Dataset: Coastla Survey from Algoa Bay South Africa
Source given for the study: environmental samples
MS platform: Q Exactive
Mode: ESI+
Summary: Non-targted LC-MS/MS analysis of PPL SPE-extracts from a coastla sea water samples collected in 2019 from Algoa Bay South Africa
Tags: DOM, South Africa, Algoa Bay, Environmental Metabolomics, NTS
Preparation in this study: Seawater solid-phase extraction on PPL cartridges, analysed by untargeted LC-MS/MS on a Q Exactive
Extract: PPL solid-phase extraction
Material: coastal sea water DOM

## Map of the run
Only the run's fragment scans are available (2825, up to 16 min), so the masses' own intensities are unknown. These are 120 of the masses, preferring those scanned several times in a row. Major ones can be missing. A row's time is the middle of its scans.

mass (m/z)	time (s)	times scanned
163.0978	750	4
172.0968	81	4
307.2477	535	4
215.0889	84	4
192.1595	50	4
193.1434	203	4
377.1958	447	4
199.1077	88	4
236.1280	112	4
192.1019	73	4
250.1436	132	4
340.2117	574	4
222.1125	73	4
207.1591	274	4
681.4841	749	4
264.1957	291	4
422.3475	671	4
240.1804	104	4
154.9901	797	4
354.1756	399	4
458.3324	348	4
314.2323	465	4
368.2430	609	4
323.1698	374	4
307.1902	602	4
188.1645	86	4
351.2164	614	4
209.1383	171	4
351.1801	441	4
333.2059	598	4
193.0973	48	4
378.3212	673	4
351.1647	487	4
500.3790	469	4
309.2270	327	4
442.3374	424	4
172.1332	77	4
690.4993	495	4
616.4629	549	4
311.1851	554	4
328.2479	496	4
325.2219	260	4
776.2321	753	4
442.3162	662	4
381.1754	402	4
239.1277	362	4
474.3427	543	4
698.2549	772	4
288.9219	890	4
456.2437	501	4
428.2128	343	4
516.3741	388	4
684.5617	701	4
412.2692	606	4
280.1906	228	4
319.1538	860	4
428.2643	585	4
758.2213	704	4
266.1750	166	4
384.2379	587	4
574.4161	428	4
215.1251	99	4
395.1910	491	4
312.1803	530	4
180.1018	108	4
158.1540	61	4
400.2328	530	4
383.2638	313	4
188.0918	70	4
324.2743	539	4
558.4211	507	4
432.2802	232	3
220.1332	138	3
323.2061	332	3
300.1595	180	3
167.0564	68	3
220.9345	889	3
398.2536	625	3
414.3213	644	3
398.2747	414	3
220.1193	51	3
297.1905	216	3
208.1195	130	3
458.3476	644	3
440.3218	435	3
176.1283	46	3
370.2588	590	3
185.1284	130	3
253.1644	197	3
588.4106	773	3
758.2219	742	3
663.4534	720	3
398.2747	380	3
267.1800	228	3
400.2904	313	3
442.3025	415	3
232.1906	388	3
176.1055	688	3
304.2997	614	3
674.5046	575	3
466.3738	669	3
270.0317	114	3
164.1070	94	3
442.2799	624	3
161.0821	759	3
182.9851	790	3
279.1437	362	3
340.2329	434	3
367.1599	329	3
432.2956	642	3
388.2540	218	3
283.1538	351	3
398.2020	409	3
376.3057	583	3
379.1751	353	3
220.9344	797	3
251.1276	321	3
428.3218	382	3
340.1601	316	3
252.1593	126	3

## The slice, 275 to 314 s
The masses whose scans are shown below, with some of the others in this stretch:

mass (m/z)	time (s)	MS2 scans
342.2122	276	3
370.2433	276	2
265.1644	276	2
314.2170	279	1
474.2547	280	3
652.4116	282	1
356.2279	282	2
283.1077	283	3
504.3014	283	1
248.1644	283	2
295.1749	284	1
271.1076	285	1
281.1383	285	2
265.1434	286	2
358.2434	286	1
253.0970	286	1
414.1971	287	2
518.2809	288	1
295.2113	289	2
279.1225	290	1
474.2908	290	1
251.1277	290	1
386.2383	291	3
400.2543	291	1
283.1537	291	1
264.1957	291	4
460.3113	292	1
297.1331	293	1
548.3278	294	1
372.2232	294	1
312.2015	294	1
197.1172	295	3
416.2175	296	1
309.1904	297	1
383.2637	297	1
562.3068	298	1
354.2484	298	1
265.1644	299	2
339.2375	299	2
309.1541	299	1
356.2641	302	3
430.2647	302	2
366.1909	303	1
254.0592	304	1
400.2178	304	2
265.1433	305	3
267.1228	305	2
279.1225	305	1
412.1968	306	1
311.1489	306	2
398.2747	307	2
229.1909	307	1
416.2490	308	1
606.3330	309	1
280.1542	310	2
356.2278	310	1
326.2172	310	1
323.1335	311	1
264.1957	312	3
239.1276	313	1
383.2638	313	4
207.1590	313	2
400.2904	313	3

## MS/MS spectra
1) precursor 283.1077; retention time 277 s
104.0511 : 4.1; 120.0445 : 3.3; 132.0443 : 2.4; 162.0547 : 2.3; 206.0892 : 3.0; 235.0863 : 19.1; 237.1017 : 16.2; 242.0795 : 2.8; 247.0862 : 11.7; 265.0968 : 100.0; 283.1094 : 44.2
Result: Ion C16H15N2O3+, likely [M+H]+ of C16H14N2O3; structure open. Confidence 0.90.
Peak assignments:
m/z 235.0863 C15H11N2O+ (CH4O2 lost)
m/z 237.1017 C15H13N2O+ (CH2O2 lost)
m/z 247.0862 C16H11N2O+ (2 H2O lost)
m/z 265.0968 C16H13N2O2+ (H2O lost)
m/z 283.1094 C16H15N2O3+ (precursor)

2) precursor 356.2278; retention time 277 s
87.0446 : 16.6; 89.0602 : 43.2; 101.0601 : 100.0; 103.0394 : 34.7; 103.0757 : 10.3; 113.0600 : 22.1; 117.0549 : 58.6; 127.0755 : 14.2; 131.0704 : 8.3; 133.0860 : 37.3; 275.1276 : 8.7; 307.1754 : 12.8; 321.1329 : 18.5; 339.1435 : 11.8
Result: Ion C15H34NO8+, likely [M+NH4]+ of C15H30O8; structure open. Confidence 0.93.
Candidates for C15H30O8 [M+NH4]+, with the chance of each:
COC1COCCOCCOCCOCCOCCOCCO1 (in silico): 0.12
none of these: 0.88
Peak assignments:
m/z 87.0446 C4H7O2+
m/z 89.0602 C4H9O2+
m/z 101.0601 C5H9O2+
m/z 103.0394 C4H7O3+
m/z 103.0757 C5H11O2+
m/z 113.0600 C6H9O2+
m/z 117.0549 C5H9O3+
m/z 127.0755 C7H11O2+
m/z 131.0704 C6H11O3+
m/z 307.1754 C14H27O7+

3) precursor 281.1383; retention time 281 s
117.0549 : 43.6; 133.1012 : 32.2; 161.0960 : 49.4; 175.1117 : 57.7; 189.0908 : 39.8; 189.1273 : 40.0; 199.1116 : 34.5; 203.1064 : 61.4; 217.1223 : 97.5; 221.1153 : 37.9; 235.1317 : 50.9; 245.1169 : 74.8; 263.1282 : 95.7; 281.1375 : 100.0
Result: Ion C15H21O5+, likely [M+H]+ of C15H20O5; structure open. Confidence 0.88.
Peak assignments:
m/z 117.0549 C5H9O3+ (C10H12O2 lost)
m/z 161.0960 C11H13O+ (C4H8O4 lost)
m/z 175.1117 C12H15O+ (C3H6O4 lost)
m/z 189.0908 C12H13O2+ (C3H8O3 lost)
m/z 189.1273 C13H17O+ (C2H4O4 lost)
m/z 199.1116 C14H15O+
m/z 203.1064 C13H15O2+ (C2H6O3 lost)
m/z 217.1223 C14H17O2+ (CH2O2 + H2O lost)
m/z 245.1169 C15H17O3+ (2 H2O lost)
m/z 263.1282 C15H19O4+ (H2O lost)
m/z 281.1375 C15H21O5+ (precursor)

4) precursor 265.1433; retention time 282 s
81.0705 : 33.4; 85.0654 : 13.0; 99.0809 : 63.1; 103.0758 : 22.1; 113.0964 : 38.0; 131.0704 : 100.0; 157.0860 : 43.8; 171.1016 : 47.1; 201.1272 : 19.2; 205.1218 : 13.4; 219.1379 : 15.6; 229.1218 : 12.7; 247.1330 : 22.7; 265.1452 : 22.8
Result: Composition C15H21O4+; not identified further. Confidence 1.00.
Peak assignments:
m/z 81.0705 C6H9+ (C9H12O4 lost)
m/z 85.0654 C5H9O+ (C10H12O3 lost)
m/z 99.0809 C6H11O+ (C9H10O3 lost)
m/z 103.0758 C5H11O2+ (C10H10O2 lost)
m/z 113.0964 C7H13O+ (C8H8O3 lost)
m/z 131.0704 C6H11O3+ (C9H10O lost)
m/z 157.0860 C8H13O3+ (C7H8O lost)
m/z 171.1016 C9H15O3+ (C6H6O lost)
m/z 201.1272 C14H17O+ (CH2O2 + H2O lost)
m/z 205.1218 C13H17O2+ (C2H4O2 lost)
m/z 219.1379 C14H19O2+ (CH2O2 lost)
m/z 229.1218 C15H17O2+ (2 H2O lost)
m/z 247.1330 C15H19O3+ (H2O lost)
m/z 265.1452 C15H21O4+ (precursor)

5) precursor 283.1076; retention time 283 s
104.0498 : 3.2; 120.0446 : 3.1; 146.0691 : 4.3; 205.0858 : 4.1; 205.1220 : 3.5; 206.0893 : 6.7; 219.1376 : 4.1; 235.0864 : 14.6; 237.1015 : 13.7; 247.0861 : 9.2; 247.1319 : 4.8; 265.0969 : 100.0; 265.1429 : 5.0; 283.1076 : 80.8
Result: Ion C16H15N2O3+, likely [M+H]+ of C16H14N2O3; structure open. Confidence 0.89.
Peak assignments:
m/z 205.0858 C12H13O3+ (C4H2N2 lost)
m/z 235.0864 C15H11N2O+ (CH4O2 lost)
m/z 237.1015 C15H13N2O+ (CH2O2 lost)
m/z 247.0861 C16H11N2O+ (2 H2O lost)
m/z 265.0969 C16H13N2O2+ (H2O lost)
m/z 283.1076 C16H15N2O3+ (precursor)

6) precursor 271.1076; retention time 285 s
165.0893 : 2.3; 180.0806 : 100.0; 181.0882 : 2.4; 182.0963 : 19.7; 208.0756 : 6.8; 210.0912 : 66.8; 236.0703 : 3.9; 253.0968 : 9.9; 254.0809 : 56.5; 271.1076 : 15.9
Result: [M+H]+ of 10,11-Dihydro-10,11-dihydroxycarbamazepine (C15H14N2O3); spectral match. NC(=O)N1c2ccccc2C(O)C(O)c2ccccc21. Compound class: Organoheterocyclic compounds > Benzazepines.
Peak assignments:
m/z 180.0806 C13H10N+ (C2H5NO3 lost)
m/z 182.0963 C13H12N+ (C2H3NO3 lost)
m/z 208.0756 C14H10NO+ (CH5NO2 lost)
m/z 210.0912 C14H12NO+ (CH3NO2 lost)
m/z 236.0703 C15H10NO2+ (H2O + NH3 lost)
m/z 253.0968 C15H13N2O2+ (H2O lost)
m/z 254.0809 C15H12NO3+ (NH3 lost)
m/z 271.1076 C15H15N2O3+ (precursor)

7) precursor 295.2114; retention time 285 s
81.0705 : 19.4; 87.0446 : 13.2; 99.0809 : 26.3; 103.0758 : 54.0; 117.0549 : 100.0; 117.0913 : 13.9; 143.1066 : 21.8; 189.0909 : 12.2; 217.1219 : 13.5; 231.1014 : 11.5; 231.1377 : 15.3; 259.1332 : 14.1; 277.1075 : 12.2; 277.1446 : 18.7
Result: Ion C14H31O6+, likely [M+H]+ of C14H30O6; structure open. Confidence 0.93.
Peak assignments:
m/z 81.0705 C6H9+
m/z 87.0446 C4H7O2+
m/z 99.0809 C6H11O+
m/z 103.0758 C5H11O2+ (C9H20O4 lost)
m/z 117.0549 C5H9O3+
m/z 117.0913 C6H13O2+ (C8H18O4 lost)
m/z 143.1066 C8H15O2+

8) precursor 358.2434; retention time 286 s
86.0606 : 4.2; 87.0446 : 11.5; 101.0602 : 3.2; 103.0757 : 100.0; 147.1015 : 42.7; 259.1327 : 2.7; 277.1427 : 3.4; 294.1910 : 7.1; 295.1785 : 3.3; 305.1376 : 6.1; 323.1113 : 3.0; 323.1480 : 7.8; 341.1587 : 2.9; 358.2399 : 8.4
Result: Ion C15H36NO8+, likely [M+NH4]+ of C15H32O8; structure open. Confidence 0.96.
Candidates for C15H32O8 [M+NH4]+, with the chance of each:
COCCOCCOCCOCCOCCOCCOCCO: 0.12
COCCOCCOCCOCOCCOCCOCCOC: 0.08
none of these: 0.80
Peak assignments:
m/z 87.0446 C4H7O2+
m/z 103.0757 C5H11O2+
m/z 147.1015 C7H15O3+
m/z 294.1910 C13H28NO6+
m/z 358.2399 C15H36NO8+ (precursor)

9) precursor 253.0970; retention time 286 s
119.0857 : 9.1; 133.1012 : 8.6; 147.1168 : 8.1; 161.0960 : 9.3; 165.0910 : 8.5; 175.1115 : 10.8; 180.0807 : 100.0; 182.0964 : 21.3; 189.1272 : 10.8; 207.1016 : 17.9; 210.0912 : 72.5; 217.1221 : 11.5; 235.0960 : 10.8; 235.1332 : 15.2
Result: Comes out with scan 6, and together they fit one molecule, C15H14N2O3, as [M+H]+ there and [M+H-H2O]+ here. The ion is then C15H13N2O2+.
Candidates for C15H12N2O2 [M+H]+, with the chance of each:
Oxcarbazepine, NC(=O)N1c2ccccc2CC(=O)c2ccccc21: 0.21
Carbamazepine-10,11-epoxide, NC(=O)N1c2ccccc2C2OC2c2ccccc21: 0.07
NC(=O)N1C2=CC3OC3C=C2C=Cc2ccccc21: 0.05
none of these: 0.67
Peak assignments:
m/z 180.0807 C13H10N+ (C2H3NO2 lost)
m/z 182.0964 C13H12N+ (C2HNO2 lost)
m/z 210.0912 C14H12NO+ (HNCO lost)

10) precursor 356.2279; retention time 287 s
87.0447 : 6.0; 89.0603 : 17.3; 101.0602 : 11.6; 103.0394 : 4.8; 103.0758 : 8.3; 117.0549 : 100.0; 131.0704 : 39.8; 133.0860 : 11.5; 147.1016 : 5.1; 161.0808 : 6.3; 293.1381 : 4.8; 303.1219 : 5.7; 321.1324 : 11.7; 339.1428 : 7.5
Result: Ion C15H34NO8+, likely [M+NH4]+ of C15H30O8; structure open. Confidence 0.96.
Peak assignments:
m/z 87.0447 C4H7O2+
m/z 89.0603 C4H9O2+
m/z 101.0602 C5H9O2+
m/z 103.0394 C4H7O3+
m/z 103.0758 C5H11O2+
m/z 117.0549 C5H9O3+
m/z 131.0704 C6H11O3+
m/z 147.1016 C7H15O3+
m/z 161.0808 C7H13O4+

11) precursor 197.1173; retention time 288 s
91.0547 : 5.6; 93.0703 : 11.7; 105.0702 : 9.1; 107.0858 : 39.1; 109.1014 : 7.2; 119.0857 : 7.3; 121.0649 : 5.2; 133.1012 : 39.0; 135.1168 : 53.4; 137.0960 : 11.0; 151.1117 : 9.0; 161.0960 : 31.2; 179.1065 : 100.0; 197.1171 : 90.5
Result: [M+H]+ of Loliolide (C11H16O3); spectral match. CC1(C)CC(O)CC2(C)OC(=O)C=C12. (Organoheterocyclic compounds > Benzofurans).
Peak assignments:
m/z 91.0547 C7H7+ (C4H10O3 lost)
m/z 93.0703 C7H9+ (C4H8O3 lost)
m/z 105.0702 C8H9+ (C3H8O3 lost)
m/z 107.0858 C8H11+ (C3H6O3 lost)
m/z 109.1014 C8H13+ (C3H4O3 lost)
m/z 119.0857 C9H11+ (C2H6O3 lost)
m/z 121.0649 C8H9O+ (C3H8O2 lost)
m/z 135.1168 C10H15+ (CH2O3 lost)
m/z 137.0960 C9H13O+ (C2H4O2 lost)
m/z 151.1117 C10H15O+ (CH2O2 lost)
m/z 161.0960 C11H13O+ (2 H2O lost)
m/z 179.1065 C11H15O2+ (H2O lost)
m/z 197.1171 C11H17O3+ (precursor)

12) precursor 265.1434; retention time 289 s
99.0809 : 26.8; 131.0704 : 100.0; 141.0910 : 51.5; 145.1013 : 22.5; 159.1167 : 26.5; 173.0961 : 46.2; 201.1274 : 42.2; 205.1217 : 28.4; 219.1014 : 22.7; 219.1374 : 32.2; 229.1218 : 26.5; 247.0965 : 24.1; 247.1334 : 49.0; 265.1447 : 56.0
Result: Composition C15H21O4+; not identified further. Confidence 1.00.
Peak assignments:
m/z 99.0809 C6H11O+ (C9H10O3 lost)
m/z 131.0704 C6H11O3+ (C9H10O lost)
m/z 141.0910 C8H13O2+ (C7H8O2 lost)
m/z 145.1013 C11H13+ (C4H8O4 lost)
m/z 159.1167 C12H15+ (C3H6O4 lost)
m/z 173.0961 C12H13O+ (C3H8O3 lost)
m/z 201.1274 C14H17O+ (CH2O2 + H2O lost)
m/z 205.1217 C13H17O2+ (C2H4O2 lost)
m/z 219.1014 C13H15O3+ (C2H6O lost)
m/z 219.1374 C14H19O2+ (CH2O2 lost)
m/z 229.1218 C15H17O2+ (2 H2O lost)
m/z 247.1334 C15H19O3+ (H2O lost)
m/z 265.1447 C15H21O4+ (precursor)

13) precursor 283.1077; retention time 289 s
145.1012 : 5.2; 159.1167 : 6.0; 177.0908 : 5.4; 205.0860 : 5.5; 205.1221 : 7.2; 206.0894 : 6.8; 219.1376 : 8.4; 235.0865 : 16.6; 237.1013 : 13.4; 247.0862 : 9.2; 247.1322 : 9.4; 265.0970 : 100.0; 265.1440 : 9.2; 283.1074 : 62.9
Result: Ion C16H15N2O3+, likely [M+H]+ of C16H14N2O3; structure open. Confidence 0.87.
Peak assignments:
m/z 205.0860 C12H13O3+ (C4H2N2 lost)
m/z 235.0865 C15H11N2O+ (CH4O2 lost)
m/z 247.0862 C16H11N2O+ (2 H2O lost)
m/z 265.0970 C16H13N2O2+ (H2O lost)
m/z 283.1074 C16H15N2O3+ (precursor)

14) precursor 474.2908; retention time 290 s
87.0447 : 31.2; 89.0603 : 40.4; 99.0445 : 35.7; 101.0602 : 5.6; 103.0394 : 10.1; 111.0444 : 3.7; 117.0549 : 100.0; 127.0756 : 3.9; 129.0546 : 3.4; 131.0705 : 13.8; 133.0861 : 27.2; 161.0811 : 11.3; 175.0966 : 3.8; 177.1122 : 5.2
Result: Ion C20H44NO11+, likely [M+NH4]+ of C20H40O11; structure open. Confidence 0.95. Likely class: Carboxylic acids and derivatives.
Candidates for C20H40O11 [M+NH4]+, with the chance of each:
COCCOCCOCCOCCOCCOCCOCCOCCOCC(=O)OC: 0.34
none of these: 0.66
Peak assignments:
m/z 87.0447 C4H7O2+
m/z 89.0603 C4H9O2+
m/z 99.0445 C5H7O2+
m/z 101.0602 C5H9O2+
m/z 103.0394 C4H7O3+
m/z 117.0549 C5H9O3+
m/z 131.0705 C6H11O3+
m/z 161.0811 C7H13O4+
m/z 177.1122 C8H17O4+

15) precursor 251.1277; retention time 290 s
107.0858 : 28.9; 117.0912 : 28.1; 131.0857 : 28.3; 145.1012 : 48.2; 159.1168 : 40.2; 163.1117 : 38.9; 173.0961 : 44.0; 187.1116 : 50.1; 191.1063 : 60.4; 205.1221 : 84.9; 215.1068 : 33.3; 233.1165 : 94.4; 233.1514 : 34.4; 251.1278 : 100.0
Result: Level 3: related to the [M+H]+ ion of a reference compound, CC(C(=O)O)=C1CCC2(C)CCC(=O)C(C)C2C1=O, with -CH2 (-14.0157 Da). Formula C14H18O4, [M+H]+. The formula is firmer than the structure.
Peak assignments:
m/z 107.0858 C8H11+ (C6H8O4 lost)
m/z 131.0857 C10H11+ (C4H8O4 lost)
m/z 145.1012 C11H13+ (C3H6O4 lost)
m/z 159.1168 C12H15+ (C2H4O4 lost)
m/z 163.1117 C11H15O+ (C3H4O3 lost)
m/z 173.0961 C12H13O+ (C2H6O3 lost)
m/z 187.1116 C13H15O+ (CH2O2 + H2O lost)
m/z 191.1063 C12H15O2+ (C2H4O2 lost)
m/z 205.1221 C13H17O2+ (CH2O2 lost)
m/z 215.1068 C14H15O2+ (2 H2O lost)
m/z 233.1165 C14H17O3+ (H2O lost)
m/z 251.1278 C14H19O4+ (precursor)

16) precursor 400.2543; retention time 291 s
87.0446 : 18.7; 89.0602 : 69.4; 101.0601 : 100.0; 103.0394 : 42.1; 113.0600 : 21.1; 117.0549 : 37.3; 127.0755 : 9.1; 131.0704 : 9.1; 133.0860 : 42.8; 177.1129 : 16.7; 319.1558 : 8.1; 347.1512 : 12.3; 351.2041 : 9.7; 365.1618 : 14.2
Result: Ion C17H38NO9+, likely [M+NH4]+ of C17H34O9; structure open. Confidence 0.94.
Peak assignments:
m/z 87.0446 C4H7O2+
m/z 89.0602 C4H9O2+
m/z 101.0601 C5H9O2+
m/z 103.0394 C4H7O3+
m/z 113.0600 C6H9O2+
m/z 117.0549 C5H9O3+
m/z 127.0755 C7H11O2+
m/z 131.0704 C6H11O3+
m/z 177.1129 C8H17O4+

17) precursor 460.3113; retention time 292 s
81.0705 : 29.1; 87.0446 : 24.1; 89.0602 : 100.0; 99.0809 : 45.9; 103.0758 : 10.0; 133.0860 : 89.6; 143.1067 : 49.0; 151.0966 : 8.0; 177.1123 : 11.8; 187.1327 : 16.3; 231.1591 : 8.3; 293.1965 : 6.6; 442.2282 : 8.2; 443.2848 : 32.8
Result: Ion C20H46NO10+, likely [M+NH4]+ of C20H42O10; structure open. Confidence 0.98. Likely class: Organooxygen compounds.
Peak assignments:
m/z 81.0705 C6H9+
m/z 87.0446 C4H7O2+
m/z 89.0602 C4H9O2+
m/z 99.0809 C6H11O+
m/z 103.0758 C5H11O2+
m/z 143.1067 C8H15O2+
m/z 151.0966 C6H15O4+
m/z 177.1123 C8H17O4+
m/z 187.1327 C10H19O3+
m/z 231.1591 C12H23O4+
m/z 443.2848 C20H43O10+ (NH3 lost)

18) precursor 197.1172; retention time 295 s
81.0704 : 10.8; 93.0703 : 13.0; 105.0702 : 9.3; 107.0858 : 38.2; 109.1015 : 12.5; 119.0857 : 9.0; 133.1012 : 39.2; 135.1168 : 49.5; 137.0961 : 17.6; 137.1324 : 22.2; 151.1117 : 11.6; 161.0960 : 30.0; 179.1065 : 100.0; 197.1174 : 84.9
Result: Putatively Loliolide (C11H16O3, [M+H]+): CC1(C)CC(O)CC2(C)OC(=O)C=C12. Compound class: Benzofurans.
Peak assignments:
m/z 81.0704 C6H9+ (C5H8O3 lost)
m/z 93.0703 C7H9+ (C4H8O3 lost)
m/z 105.0702 C8H9+ (C3H8O3 lost)
m/z 107.0858 C8H11+ (C3H6O3 lost)
m/z 109.1015 C8H13+ (C3H4O3 lost)
m/z 119.0857 C9H11+ (C2H6O3 lost)
m/z 135.1168 C10H15+ (CH2O3 lost)
m/z 137.0961 C9H13O+ (C2H4O2 lost)
m/z 151.1117 C10H15O+ (CH2O2 lost)
m/z 161.0960 C11H13O+ (2 H2O lost)
m/z 179.1065 C11H15O2+ (H2O lost)
m/z 197.1174 C11H17O3+ (precursor)

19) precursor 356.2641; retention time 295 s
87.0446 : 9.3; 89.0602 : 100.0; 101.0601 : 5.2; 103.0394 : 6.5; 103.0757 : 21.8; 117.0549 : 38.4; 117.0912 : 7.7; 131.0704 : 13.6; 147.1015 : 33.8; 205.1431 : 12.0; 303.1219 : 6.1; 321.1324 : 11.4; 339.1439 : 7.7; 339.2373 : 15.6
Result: Ion C16H38NO7+, likely [M+NH4]+ of C16H34O7; structure open. Confidence 0.95. Likely class: Organooxygen compounds.
Candidates for C16H34O7 [M+NH4]+, with the chance of each:
OCCCOCCCOCCCOCCCOCCOCCO (in silico): 0.08
CC(O)COC(C)COC(C)COC(C)COCCOCCO: 0.06
none of these: 0.86
Peak assignments:
m/z 87.0446 C4H7O2+
m/z 89.0602 C4H9O2+
m/z 101.0601 C5H9O2+
m/z 103.0394 C4H7O3+
m/z 103.0757 C5H11O2+
m/z 117.0549 C5H9O3+
m/z 117.0912 C6H13O2+
m/z 131.0704 C6H11O3+
m/z 147.1015 C7H15O3+
m/z 339.2373 C16H35O7+ (NH3 lost)

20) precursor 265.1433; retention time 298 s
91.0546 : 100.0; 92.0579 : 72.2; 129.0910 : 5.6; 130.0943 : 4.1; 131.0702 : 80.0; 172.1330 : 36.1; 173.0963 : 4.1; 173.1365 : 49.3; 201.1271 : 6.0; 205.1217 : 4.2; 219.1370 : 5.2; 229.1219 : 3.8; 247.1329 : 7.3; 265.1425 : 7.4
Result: Ion C15H21O4+, likely [M+H]+ of C15H20O4; structure open. Confidence 0.92.
Peak assignments:
m/z 91.0546 C7H7+ (C8H14O4 lost)
m/z 129.0910 C7H13O2+ (C8H8O2 lost)
m/z 131.0702 C6H11O3+ (C9H10O lost)
m/z 173.0963 C12H13O+ (C3H8O3 lost)
m/z 201.1271 C14H17O+ (CH2O2 + H2O lost)
m/z 205.1217 C13H17O2+ (C2H4O2 lost)
m/z 247.1329 C15H19O3+ (H2O lost)
m/z 265.1425 C15H21O4+ (precursor)

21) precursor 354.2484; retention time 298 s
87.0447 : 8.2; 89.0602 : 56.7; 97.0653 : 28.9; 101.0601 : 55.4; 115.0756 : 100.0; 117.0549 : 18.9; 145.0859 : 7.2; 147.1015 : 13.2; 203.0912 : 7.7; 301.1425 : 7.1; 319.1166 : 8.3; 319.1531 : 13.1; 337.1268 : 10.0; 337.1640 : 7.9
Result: Ion C16H36NO7+, likely [M+NH4]+ of C16H32O7; structure open. Confidence 0.93.
Peak assignments:
m/z 87.0447 C4H7O2+
m/z 89.0602 C4H9O2+
m/z 97.0653 C6H9O+
m/z 101.0601 C5H9O2+
m/z 115.0756 C6H11O2+
m/z 117.0549 C5H9O3+
m/z 145.0859 C7H13O3+
m/z 147.1015 C7H15O3+

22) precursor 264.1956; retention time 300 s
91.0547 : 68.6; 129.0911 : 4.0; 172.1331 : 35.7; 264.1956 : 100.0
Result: Ion C16H26NO2+, likely [M]+ of C16H26NO2; structure open. Confidence 0.93.
Candidates, with the chance of each:
COC(=O)CCCCC[N+](C)(C)Cc1ccccc1 as [M]+ (in silico): 0.21
methyl 6-[benzyl(ethyl)amino]hexanoate, CCN(CCCCCC(=O)OC)Cc1ccccc1 as [M+H]+: 0.09
none of these: 0.70
Peak assignments:
m/z 91.0547 C7H7+ (C9H19NO2 lost)
m/z 129.0911 C7H13O2+ (C9H13N lost)
m/z 172.1331 C9H18NO2+ (C7H8 lost)
m/z 264.1956 C16H26NO2+ (precursor)

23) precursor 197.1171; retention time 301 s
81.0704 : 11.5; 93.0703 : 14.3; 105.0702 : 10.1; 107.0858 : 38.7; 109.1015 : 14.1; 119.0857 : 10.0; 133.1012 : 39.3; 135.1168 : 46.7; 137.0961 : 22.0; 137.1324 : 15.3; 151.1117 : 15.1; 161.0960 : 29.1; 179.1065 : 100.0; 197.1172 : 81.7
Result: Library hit: Loliolide; C11H16O3; [M+H]+; CC1(C)CC(O)CC2(C)OC(=O)C=C12. (Organoheterocyclic compounds > Benzofurans).
Peak assignments:
m/z 81.0704 C6H9+ (C5H8O3 lost)
m/z 93.0703 C7H9+ (C4H8O3 lost)
m/z 105.0702 C8H9+ (C3H8O3 lost)
m/z 107.0858 C8H11+ (C3H6O3 lost)
m/z 109.1015 C8H13+ (C3H4O3 lost)
m/z 119.0857 C9H11+ (C2H6O3 lost)
m/z 135.1168 C10H15+ (CH2O3 lost)
m/z 137.0961 C9H13O+ (C2H4O2 lost)
m/z 151.1117 C10H15O+ (CH2O2 lost)
m/z 161.0960 C11H13O+ (2 H2O lost)
m/z 179.1065 C11H15O2+ (H2O lost)
m/z 197.1172 C11H17O3+ (precursor)

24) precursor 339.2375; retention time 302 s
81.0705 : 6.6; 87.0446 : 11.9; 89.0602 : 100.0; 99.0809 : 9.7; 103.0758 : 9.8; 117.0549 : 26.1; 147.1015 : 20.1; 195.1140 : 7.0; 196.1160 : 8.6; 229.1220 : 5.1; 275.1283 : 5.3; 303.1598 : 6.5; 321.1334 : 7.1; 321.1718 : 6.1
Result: Comes out with scan 19, and together they fit one molecule, C16H34O7, as [M+NH4]+ there and [M+H]+ here. That would make the ion C16H35O7+.
Peak assignments:
m/z 81.0705 C6H9+
m/z 87.0446 C4H7O2+
m/z 89.0602 C4H9O2+
m/z 99.0809 C6H11O+
m/z 103.0758 C5H11O2+
m/z 117.0549 C5H9O3+
m/z 147.1015 C7H15O3+ (C9H20O4 lost)

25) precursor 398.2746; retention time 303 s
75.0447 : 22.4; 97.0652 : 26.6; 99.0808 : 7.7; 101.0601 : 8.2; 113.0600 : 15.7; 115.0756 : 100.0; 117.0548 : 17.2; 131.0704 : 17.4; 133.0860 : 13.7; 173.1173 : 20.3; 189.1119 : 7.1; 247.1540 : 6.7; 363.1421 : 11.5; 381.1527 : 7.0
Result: Ion C18H40NO8+, likely [M+NH4]+ of C18H36O8; structure open. Confidence 0.96.
Peak assignments:
m/z 75.0447 C3H7O2+
m/z 97.0652 C6H9O+
m/z 99.0808 C6H11O+
m/z 101.0601 C5H9O2+
m/z 113.0600 C6H9O2+
m/z 115.0756 C6H11O2+
m/z 117.0548 C5H9O3+
m/z 131.0704 C6H11O3+
m/z 173.1173 C9H17O3+
m/z 189.1119 C9H17O4+

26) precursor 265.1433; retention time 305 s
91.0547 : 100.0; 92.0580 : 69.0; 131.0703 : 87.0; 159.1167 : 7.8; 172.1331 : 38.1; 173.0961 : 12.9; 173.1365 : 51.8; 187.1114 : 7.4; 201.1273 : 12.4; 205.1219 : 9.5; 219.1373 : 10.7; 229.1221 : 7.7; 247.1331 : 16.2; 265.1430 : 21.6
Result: Ion C15H21O4+, likely [M+H]+ of C15H20O4; structure open. Confidence 0.92.
Peak assignments:
m/z 91.0547 C7H7+ (C8H14O4 lost)
m/z 131.0703 C6H11O3+ (C9H10O lost)
m/z 159.1167 C12H15+ (C3H6O4 lost)
m/z 173.0961 C12H13O+ (C3H8O3 lost)
m/z 187.1114 C13H15O+ (C2H6O3 lost)
m/z 201.1273 C14H17O+ (CH2O2 + H2O lost)
m/z 205.1219 C13H17O2+ (C2H4O2 lost)
m/z 219.1373 C14H19O2+ (CH2O2 lost)
m/z 229.1221 C15H17O2+ (2 H2O lost)
m/z 247.1331 C15H19O3+ (H2O lost)
m/z 265.1430 C15H21O4+ (precursor)

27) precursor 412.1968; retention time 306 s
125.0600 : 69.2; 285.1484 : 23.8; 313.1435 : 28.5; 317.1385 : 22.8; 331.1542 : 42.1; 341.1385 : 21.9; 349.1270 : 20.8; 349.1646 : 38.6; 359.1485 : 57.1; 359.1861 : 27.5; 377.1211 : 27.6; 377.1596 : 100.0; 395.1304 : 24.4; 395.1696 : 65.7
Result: Ion C20H30NO8+, likely [M+NH4]+ of C20H26O8; structure open. Confidence 0.97.
Peak assignments:
m/z 125.0600 C7H9O2+
m/z 285.1484 C18H21O3+
m/z 313.1435 C19H21O4+
m/z 317.1385 C18H21O5+
m/z 331.1542 C19H23O5+
m/z 341.1385 C20H21O5+
m/z 349.1646 C19H25O6+ (CH5NO2 lost)
m/z 359.1485 C20H23O6+ (2 H2O + NH3 lost)
m/z 377.1596 C20H25O7+ (H2O + NH3 lost)
m/z 395.1696 C20H27O8+ (NH3 lost)

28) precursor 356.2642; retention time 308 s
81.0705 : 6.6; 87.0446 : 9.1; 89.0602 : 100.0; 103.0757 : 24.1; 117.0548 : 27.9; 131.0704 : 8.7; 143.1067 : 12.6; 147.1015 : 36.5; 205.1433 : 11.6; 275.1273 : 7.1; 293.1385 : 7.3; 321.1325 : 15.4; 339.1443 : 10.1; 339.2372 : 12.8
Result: Ion C16H38NO7+, likely [M+NH4]+ of C16H34O7; structure open. Confidence 0.94. Likely class: Organooxygen compounds.
Candidates for C16H34O7 [M+NH4]+, with the chance of each:
OCCCOCCCOCCCOCCCOCCOCCO (in silico): 0.08
CC(O)COC(C)COC(C)COC(C)COCCOCCO: 0.06
none of these: 0.86
Peak assignments:
m/z 81.0705 C6H9+
m/z 87.0446 C4H7O2+
m/z 89.0602 C4H9O2+
m/z 103.0757 C5H11O2+
m/z 117.0548 C5H9O3+
m/z 131.0704 C6H11O3+
m/z 143.1067 C8H15O2+
m/z 147.1015 C7H15O3+
m/z 339.2372 C16H35O7+ (NH3 lost)

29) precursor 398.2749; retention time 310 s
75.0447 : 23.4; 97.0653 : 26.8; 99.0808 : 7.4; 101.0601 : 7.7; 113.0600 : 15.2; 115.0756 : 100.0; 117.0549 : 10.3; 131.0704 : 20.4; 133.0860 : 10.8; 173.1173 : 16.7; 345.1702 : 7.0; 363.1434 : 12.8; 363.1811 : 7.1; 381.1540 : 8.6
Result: Ion C18H40NO8+, likely [M+NH4]+ of C18H36O8; structure open. Confidence 0.95.
Peak assignments:
m/z 75.0447 C3H7O2+
m/z 97.0653 C6H9O+
m/z 99.0808 C6H11O+
m/z 101.0601 C5H9O2+
m/z 113.0600 C6H9O2+
m/z 115.0756 C6H11O2+
m/z 117.0549 C5H9O3+
m/z 131.0704 C6H11O3+
m/z 173.1173 C9H17O3+

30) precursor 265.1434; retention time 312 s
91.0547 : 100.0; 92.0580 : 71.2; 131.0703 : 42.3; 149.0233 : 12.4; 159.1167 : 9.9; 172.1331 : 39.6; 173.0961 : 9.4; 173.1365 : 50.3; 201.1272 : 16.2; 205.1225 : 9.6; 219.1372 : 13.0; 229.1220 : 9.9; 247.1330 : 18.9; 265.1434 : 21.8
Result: Ion C15H21O4+, likely [M+H]+ of C15H20O4; structure open. Confidence 0.92.
Peak assignments:
m/z 91.0547 C7H7+ (C8H14O4 lost)
m/z 131.0703 C6H11O3+ (C9H10O lost)
m/z 149.0233 C8H5O3+ (C7H16O lost)
m/z 159.1167 C12H15+ (C3H6O4 lost)
m/z 173.0961 C12H13O+ (C3H8O3 lost)
m/z 201.1272 C14H17O+ (CH2O2 + H2O lost)
m/z 205.1225 C13H17O2+ (C2H4O2 lost)
m/z 219.1372 C14H19O2+ (CH2O2 lost)
m/z 229.1220 C15H17O2+ (2 H2O lost)
m/z 247.1330 C15H19O3+ (H2O lost)
m/z 265.1434 C15H21O4+ (precursor)

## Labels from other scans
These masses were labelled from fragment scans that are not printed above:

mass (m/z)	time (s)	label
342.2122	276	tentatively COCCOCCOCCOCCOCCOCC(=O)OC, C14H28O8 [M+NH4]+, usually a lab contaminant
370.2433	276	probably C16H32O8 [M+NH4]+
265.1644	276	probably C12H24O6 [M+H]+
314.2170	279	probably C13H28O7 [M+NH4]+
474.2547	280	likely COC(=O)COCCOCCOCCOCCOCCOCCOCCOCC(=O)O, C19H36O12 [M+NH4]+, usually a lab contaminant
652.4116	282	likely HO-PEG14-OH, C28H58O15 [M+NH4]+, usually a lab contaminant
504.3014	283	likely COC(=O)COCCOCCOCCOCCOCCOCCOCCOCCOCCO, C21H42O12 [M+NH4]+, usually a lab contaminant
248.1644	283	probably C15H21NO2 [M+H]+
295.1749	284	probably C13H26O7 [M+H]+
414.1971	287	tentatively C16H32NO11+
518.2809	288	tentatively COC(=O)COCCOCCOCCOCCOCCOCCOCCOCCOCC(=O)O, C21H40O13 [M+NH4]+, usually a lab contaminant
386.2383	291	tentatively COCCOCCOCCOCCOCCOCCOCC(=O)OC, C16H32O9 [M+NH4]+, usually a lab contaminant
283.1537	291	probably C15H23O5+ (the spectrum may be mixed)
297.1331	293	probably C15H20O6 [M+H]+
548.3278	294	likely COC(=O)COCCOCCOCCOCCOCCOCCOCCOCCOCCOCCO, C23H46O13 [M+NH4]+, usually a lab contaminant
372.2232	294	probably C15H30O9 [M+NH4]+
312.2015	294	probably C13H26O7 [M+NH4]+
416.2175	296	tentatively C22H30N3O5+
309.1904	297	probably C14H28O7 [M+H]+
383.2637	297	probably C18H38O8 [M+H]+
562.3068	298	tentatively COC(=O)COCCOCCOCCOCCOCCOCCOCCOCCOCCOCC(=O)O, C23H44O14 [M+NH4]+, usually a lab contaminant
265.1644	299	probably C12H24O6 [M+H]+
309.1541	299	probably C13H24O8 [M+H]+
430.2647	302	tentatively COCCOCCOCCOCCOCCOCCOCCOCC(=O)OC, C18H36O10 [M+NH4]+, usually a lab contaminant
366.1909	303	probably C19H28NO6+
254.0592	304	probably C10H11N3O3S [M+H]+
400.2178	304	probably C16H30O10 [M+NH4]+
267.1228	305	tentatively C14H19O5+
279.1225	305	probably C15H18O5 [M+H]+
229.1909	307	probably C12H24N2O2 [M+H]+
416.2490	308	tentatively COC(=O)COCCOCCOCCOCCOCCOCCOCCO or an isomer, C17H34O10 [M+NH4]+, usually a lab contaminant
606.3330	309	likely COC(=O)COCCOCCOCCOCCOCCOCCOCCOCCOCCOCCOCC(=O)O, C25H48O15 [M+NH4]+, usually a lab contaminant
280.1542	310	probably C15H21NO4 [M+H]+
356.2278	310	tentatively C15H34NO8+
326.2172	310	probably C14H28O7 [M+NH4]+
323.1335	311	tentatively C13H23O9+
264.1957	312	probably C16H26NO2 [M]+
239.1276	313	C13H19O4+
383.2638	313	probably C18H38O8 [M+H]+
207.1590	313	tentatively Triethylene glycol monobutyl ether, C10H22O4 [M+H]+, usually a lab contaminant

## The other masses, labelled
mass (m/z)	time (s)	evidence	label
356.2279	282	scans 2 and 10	probably C15H30O8 [M+NH4]+
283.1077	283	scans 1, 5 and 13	probably C16H14N2O3 [M+H]+
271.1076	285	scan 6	putatively 10,11-Dihydro-10,11-dihydroxycarbamazepine, C15H14N2O3 [M+H]+
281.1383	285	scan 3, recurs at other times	probably C15H20O5 [M+H]+ (perhaps background, or a peak's tail)
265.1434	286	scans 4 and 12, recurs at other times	C15H21O4+ (perhaps background, or a peak's tail)
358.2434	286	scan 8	probably C15H32O8 [M+NH4]+
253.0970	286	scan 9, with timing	probably [M+H-H2O]+ of the molecule that gives 271.1076 (putatively 10,11-Dihydro-10,11-dihydroxycarbamazepine)
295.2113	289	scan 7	probably C14H30O6 [M+H]+
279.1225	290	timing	probably [M+H-H2O]+ of the molecule that gives 297.1331 (C15H20O6)
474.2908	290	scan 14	probably C20H40O11 [M+NH4]+, in a PEG-type series, so probably a contaminant
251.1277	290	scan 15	probably C14H18O4 [M+H]+
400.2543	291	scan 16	probably C17H34O9 [M+NH4]+
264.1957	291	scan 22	probably C16H26NO2 [M]+
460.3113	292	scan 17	probably C20H42O10 [M+NH4]+
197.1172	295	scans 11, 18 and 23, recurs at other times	putatively Loliolide, C11H16O3 [M+H]+ (perhaps background, or a peak's tail)
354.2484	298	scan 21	probably C16H32O7 [M+NH4]+
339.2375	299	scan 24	probably C16H34O7 [M+H]+
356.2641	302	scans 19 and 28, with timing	probably [M+NH4]+ of the molecule that gives 339.2375 (C16H34O7)
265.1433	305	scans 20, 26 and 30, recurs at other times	probably C15H20O4 [M+H]+ (perhaps background, or a peak's tail)
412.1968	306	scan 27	probably C20H26O8 [M+NH4]+
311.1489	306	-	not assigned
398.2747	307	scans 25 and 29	probably C18H36O8 [M+NH4]+
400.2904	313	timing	probably [M+NH4]+ of the molecule that gives 383.2638 (C18H38O8)

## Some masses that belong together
- At 285 s, 2 masses probably come from one molecule, putatively 10,11-Dihydro-10,11-dihydroxycarbamazepine (C15H14N2O3): 271.1076 [M+H]+ and 253.0970 [M+H-H2O]+.
- At 293 s, 2 masses probably come from one molecule, C15H20O6: 297.1331 [M+H]+ and 279.1225 [M+H-H2O]+.
- At 299 s, 2 masses probably come from one molecule, C16H34O7: 339.2375 [M+H]+ and 356.2641 [M+NH4]+.
- At 313 s, 2 masses probably come from one molecule, C18H38O8: 383.2638 [M+H]+ and 400.2904 [M+NH4]+.